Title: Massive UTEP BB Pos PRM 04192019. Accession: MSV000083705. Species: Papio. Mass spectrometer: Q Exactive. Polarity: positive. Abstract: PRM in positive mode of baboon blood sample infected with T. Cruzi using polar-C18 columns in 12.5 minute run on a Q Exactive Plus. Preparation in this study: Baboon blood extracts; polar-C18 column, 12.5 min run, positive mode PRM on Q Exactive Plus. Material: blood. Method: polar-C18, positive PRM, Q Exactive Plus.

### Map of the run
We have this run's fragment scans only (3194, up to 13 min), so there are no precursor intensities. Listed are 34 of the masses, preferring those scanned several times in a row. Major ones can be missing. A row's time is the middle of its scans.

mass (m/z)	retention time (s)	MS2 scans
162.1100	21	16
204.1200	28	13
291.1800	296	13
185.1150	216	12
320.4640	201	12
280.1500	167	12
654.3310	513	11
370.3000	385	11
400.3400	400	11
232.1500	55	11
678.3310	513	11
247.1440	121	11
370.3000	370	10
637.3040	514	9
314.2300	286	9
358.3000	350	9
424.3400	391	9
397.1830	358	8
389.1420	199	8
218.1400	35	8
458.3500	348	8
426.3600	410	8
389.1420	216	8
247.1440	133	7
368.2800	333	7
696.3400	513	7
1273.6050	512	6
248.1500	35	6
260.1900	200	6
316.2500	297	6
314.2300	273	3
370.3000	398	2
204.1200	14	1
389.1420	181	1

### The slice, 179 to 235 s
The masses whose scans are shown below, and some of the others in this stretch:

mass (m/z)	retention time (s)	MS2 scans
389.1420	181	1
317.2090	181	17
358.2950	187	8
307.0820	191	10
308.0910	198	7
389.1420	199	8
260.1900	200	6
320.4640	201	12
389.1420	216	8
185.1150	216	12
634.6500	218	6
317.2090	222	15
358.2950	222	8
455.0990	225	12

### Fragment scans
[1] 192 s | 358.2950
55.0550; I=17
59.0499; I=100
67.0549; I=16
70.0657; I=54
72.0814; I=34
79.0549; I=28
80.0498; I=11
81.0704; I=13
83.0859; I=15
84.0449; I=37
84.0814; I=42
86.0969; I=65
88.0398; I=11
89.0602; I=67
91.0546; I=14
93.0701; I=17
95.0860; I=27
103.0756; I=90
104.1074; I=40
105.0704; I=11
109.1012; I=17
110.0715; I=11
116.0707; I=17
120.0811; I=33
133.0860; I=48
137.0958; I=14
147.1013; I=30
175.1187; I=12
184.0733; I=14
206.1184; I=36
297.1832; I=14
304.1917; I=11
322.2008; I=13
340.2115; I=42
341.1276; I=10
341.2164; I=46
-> Ion formula C20H40NO4+; adduct and structure open.
Peak assignments: m/z 55.0550 C4H7+; m/z 59.0499 C3H7O+; m/z 67.0549 C5H7+; m/z 70.0657 C4H8N+; m/z 72.0814 C4H10N+; m/z 79.0549 C6H7+; m/z 80.0498 C5H6N+; m/z 81.0704 C6H9+; m/z 83.0859 C6H11+; m/z 84.0449 C4H6NO+; m/z 84.0814 C5H10N+; m/z 86.0969 C5H12N+; m/z 88.0398 C3H6NO2+; m/z 91.0546 C7H7+; m/z 93.0701 C7H9+; m/z 95.0860 C7H11+; m/z 103.0756 C5H11O2+; m/z 104.1074 C5H14NO+; m/z 105.0704 C8H9+; m/z 109.1012 C8H13+; m/z 116.0707 C5H10NO2+; m/z 120.0811 C8H10N+; m/z 137.0958 C9H13O+; m/z 147.1013 C7H15O3+

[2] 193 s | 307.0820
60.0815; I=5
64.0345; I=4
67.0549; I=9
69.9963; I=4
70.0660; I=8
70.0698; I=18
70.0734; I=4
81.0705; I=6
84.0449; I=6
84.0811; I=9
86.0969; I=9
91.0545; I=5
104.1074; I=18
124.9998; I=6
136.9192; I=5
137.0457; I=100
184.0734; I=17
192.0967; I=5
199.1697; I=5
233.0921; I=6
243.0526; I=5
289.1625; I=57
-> Best ion formula, uncertain: C16H11N4O3+. This spectrum alone may not be enough to confirm it.
Peak assignments: m/z 124.9998 C4HN2O3+; m/z 137.0457 C5H5N4O+; m/z 243.0526 C11H7N4O3+ loss of C5H4

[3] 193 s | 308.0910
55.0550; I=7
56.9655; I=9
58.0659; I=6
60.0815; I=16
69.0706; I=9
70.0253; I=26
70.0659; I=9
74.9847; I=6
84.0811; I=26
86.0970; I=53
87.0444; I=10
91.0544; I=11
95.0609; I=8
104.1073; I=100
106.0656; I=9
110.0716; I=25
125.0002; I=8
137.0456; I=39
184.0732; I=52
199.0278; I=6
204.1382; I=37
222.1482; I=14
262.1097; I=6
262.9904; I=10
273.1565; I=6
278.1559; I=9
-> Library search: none. No confident formula. Low-mass fragments fit 106.0656 C7H8N+, 104.1073 C5H14NO+, 95.0609 C5H7N2+, 91.0544 C7H7+, 87.0444 C4H7O2+, 86.0970 C5H12N+, 84.0811 C5H10N+, 70.0659 C4H8N+, 69.0706 C5H9+, 60.0815 C3H10N+, 58.0659 C3H8N+, 55.0550 C4H7+. Commonly read as 104.1073 (choline), 84.0811 (lysine or pipecolate immonium), though other structures fit.

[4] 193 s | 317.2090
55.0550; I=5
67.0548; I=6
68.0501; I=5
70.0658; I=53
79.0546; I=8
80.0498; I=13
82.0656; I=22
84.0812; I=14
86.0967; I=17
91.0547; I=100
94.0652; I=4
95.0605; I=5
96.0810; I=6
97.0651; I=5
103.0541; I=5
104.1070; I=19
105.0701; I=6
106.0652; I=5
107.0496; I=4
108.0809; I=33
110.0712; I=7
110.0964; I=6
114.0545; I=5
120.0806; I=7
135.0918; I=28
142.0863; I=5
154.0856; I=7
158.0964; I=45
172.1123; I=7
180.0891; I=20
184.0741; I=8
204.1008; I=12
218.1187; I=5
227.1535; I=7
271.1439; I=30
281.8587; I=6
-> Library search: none. No confident formula. Low-mass fragments fit 108.0809 C7H10N+, 105.0701 C8H9+, 104.1070 C5H14NO+, 96.0810 C6H10N+, 91.0547 C7H7+, 86.0967 C5H12N+, 84.0812 C5H10N+, 82.0656 C5H8N+, 80.0498 C5H6N+, 79.0546 C6H7+, 70.0658 C4H8N+, 67.0548 C5H7+. Commonly read as 104.1070 (choline), 91.0547 (benzyl or tropylium), 70.0658 (proline immonium), though other structures fit.

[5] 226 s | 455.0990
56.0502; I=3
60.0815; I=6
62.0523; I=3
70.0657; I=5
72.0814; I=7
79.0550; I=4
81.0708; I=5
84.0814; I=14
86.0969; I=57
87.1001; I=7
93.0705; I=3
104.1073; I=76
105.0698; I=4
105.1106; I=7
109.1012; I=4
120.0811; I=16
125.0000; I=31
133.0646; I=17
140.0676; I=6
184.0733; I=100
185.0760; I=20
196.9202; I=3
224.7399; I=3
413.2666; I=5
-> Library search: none. No confident formula. Low-mass fragments fit 120.0811 C8H10N+, 104.1073 C5H14NO+, 86.0969 C5H12N+, 84.0814 C5H10N+, 81.0708 C6H9+, 72.0814 C4H10N+, 60.0815 C3H10N+. Commonly read as 120.0811 (phenylalanine immonium), 104.1073 (choline), though other structures fit.

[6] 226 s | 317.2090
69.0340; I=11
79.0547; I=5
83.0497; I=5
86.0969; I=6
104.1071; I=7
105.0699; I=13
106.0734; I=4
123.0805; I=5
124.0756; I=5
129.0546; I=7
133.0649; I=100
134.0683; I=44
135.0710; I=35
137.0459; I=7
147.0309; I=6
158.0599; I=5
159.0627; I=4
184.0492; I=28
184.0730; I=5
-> Best ion formula, uncertain: C20H29O3+. This spectrum alone may not be enough to confirm it.
Peak assignments: m/z 69.0340 C4H5O+; m/z 79.0547 C6H7+; m/z 83.0497 C5H7O+; m/z 105.0699 C8H9+; m/z 123.0805 C8H11O+; m/z 129.0546 C6H9O3+; m/z 133.0649 C9H9O+

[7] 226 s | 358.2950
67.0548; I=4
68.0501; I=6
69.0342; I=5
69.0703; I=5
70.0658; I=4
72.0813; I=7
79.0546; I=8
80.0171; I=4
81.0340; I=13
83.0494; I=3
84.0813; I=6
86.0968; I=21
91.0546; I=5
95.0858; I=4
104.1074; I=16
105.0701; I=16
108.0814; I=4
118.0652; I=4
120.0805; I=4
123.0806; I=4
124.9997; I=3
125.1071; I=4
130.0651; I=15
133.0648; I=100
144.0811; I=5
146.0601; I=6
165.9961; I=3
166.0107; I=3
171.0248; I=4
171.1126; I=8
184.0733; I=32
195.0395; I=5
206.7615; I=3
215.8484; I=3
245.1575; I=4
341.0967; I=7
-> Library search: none. No confident formula. Low-mass fragments fit 105.0701 C8H9+, 104.1074 C5H14NO+, 86.0968 C5H12N+, 84.0813 C5H10N+, 79.0546 C6H7+, 72.0813 C4H10N+, 69.0703 C5H9+, 68.0501 C4H6N+. Commonly read as 104.1074 (choline), though other structures fit.

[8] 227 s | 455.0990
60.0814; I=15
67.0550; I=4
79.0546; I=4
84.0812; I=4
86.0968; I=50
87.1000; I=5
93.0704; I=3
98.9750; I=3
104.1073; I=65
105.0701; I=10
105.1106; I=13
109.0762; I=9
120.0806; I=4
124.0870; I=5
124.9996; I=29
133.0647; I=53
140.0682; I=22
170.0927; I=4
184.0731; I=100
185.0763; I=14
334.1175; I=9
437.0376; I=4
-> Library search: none. No confident formula. Low-mass fragments fit 109.0762 C6H9N2+, 105.0701 C8H9+, 104.1073 C5H14NO+, 86.0968 C5H12N+, 60.0814 C3H10N+. Commonly read as 104.1073 (choline), though other structures fit.

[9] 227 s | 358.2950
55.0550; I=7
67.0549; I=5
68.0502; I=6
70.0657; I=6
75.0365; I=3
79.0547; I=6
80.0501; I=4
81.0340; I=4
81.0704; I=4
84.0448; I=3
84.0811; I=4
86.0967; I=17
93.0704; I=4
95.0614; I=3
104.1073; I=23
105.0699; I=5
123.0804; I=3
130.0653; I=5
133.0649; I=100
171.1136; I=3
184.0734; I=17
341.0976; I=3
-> Best ion formula, uncertain: C20H40NO4+. This scan alone may not settle the call.
Peak assignments: m/z 55.0550 C4H7+; m/z 67.0549 C5H7+; m/z 79.0547 C6H7+; m/z 81.0704 C6H9+; m/z 105.0699 C8H9+; m/z 133.0649 C9H9O+

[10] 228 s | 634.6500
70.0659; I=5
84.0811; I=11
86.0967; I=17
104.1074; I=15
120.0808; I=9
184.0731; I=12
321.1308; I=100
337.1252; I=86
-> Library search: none. No confident formula. Low-mass fragments fit 104.1074 C5H14NO+, 86.0967 C5H12N+, 84.0811 C5H10N+.

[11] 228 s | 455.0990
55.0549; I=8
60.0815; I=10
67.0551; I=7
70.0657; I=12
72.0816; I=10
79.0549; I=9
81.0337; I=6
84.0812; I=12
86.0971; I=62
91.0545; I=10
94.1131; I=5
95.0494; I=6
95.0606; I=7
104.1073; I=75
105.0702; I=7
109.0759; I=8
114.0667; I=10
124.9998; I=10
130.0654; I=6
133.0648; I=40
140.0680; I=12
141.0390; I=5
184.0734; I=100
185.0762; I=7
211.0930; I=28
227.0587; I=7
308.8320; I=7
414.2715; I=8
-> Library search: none. No confident formula. Low-mass fragments fit 130.0654 C9H8N+, 105.0702 C8H9+, 104.1073 C5H14NO+, 95.0606 C5H7N2+, 91.0545 C7H7+, 86.0971 C5H12N+, 84.0812 C5H10N+, 79.0549 C6H7+, 72.0816 C4H10N+, 70.0657 C4H8N+, 67.0551 C5H7+, 60.0815 C3H10N+, 55.0549 C4H7+. Commonly read as 104.1073 (choline), though other structures fit.

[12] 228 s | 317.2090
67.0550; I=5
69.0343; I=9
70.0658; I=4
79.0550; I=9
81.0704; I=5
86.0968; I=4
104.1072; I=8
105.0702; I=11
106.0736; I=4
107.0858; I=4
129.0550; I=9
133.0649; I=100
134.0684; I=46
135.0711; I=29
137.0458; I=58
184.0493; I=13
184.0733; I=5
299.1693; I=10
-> Best ion formula, uncertain: C20H29O3+. This spectrum alone may not be enough to confirm it. Much of the strong signal is not assigned to this ion.

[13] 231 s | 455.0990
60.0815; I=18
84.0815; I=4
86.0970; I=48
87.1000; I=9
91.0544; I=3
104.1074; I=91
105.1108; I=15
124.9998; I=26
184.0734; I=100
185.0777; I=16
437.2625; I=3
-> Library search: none. No confident formula. Low-mass fragments fit 104.1074 C5H14NO+, 86.0970 C5H12N+, 60.0815 C3H10N+. Commonly read as 104.1074 (choline), though other structures fit.

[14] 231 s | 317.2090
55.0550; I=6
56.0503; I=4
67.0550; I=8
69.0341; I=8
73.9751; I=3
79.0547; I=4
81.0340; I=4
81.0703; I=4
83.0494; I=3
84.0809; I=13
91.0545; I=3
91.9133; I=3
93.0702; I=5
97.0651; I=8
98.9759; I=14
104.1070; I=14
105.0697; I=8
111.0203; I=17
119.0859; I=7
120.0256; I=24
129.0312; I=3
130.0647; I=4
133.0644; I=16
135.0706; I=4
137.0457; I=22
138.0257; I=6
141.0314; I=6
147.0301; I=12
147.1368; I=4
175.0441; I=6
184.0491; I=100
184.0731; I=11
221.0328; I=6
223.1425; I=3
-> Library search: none. No confident formula. Low-mass fragments fit 119.0859 C9H11+, 104.1070 C5H14NO+, 93.0702 C7H9+, 84.0809 C5H10N+, 67.0550 C5H7+, 55.0550 C4H7+.

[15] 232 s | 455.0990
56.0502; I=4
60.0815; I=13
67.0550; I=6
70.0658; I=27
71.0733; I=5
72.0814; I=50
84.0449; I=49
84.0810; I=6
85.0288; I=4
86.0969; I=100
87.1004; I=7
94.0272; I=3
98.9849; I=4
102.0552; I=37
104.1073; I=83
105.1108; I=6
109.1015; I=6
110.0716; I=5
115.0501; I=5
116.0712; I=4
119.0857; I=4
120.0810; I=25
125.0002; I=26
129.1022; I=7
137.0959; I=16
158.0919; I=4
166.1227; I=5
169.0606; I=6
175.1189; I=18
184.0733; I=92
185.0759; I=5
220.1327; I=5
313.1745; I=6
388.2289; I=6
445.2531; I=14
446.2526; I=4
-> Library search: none. No confident formula. Low-mass fragments fit 120.0810 C8H10N+, 109.1015 C8H13+, 104.1073 C5H14NO+, 102.0552 C4H8NO2+, 86.0969 C5H12N+, 84.0810 C5H10N+, 84.0449 C4H6NO+, 72.0814 C4H10N+, 70.0658 C4H8N+, 67.0550 C5H7+, 60.0815 C3H10N+. Commonly read as 120.0810 (phenylalanine immonium), 104.1073 (choline), 84.0449 (glutamate or glutamine fragment), though other structures fit.

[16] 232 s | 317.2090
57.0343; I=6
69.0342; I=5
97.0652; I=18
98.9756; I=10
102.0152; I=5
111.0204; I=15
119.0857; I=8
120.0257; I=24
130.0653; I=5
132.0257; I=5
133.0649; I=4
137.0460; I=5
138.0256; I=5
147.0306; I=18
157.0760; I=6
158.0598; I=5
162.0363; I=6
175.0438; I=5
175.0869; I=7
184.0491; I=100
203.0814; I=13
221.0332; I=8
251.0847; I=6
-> Best ion formula, uncertain: C20H29O3+. This spectrum alone may not be enough to confirm it. Much of the strong signal is not assigned to this ion.

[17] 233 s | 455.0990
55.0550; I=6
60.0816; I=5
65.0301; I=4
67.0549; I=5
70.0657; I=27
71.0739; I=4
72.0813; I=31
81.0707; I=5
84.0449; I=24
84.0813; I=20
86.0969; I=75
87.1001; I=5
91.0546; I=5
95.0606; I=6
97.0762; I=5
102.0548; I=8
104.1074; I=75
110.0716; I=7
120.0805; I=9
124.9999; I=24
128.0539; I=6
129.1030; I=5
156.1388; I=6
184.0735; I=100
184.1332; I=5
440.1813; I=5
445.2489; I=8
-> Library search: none. No confident formula. Low-mass fragments fit 104.1074 C5H14NO+, 102.0548 C4H8NO2+, 95.0606 C5H7N2+, 86.0969 C5H12N+, 84.0813 C5H10N+, 84.0449 C4H6NO+, 81.0707 C6H9+, 72.0813 C4H10N+, 70.0657 C4H8N+, 60.0816 C3H10N+, 55.0550 C4H7+. Commonly read as 104.1074 (choline), 84.0813 (lysine or pipecolate immonium), 84.0449 (glutamate or glutamine fragment), though other structures fit.

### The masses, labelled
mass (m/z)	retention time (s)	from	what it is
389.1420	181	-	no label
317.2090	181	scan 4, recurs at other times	no label (perhaps background, or a peak's tail)
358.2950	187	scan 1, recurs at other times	C20H40NO4+ (perhaps background, or a peak's tail)
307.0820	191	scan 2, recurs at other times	tentatively C16H11N4O3+ (perhaps background, or a peak's tail)
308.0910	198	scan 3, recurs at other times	no label (perhaps background, or a peak's tail)
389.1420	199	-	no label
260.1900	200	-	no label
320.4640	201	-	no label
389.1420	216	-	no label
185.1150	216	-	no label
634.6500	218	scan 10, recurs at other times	no label (perhaps background, or a peak's tail)
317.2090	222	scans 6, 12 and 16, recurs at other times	tentatively C20H29O3+ (perhaps background, or a peak's tail)
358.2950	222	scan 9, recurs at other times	tentatively C20H40NO4+ (perhaps background, or a peak's tail)
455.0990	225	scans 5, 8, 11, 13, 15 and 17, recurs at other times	no label (perhaps background, or a peak's tail)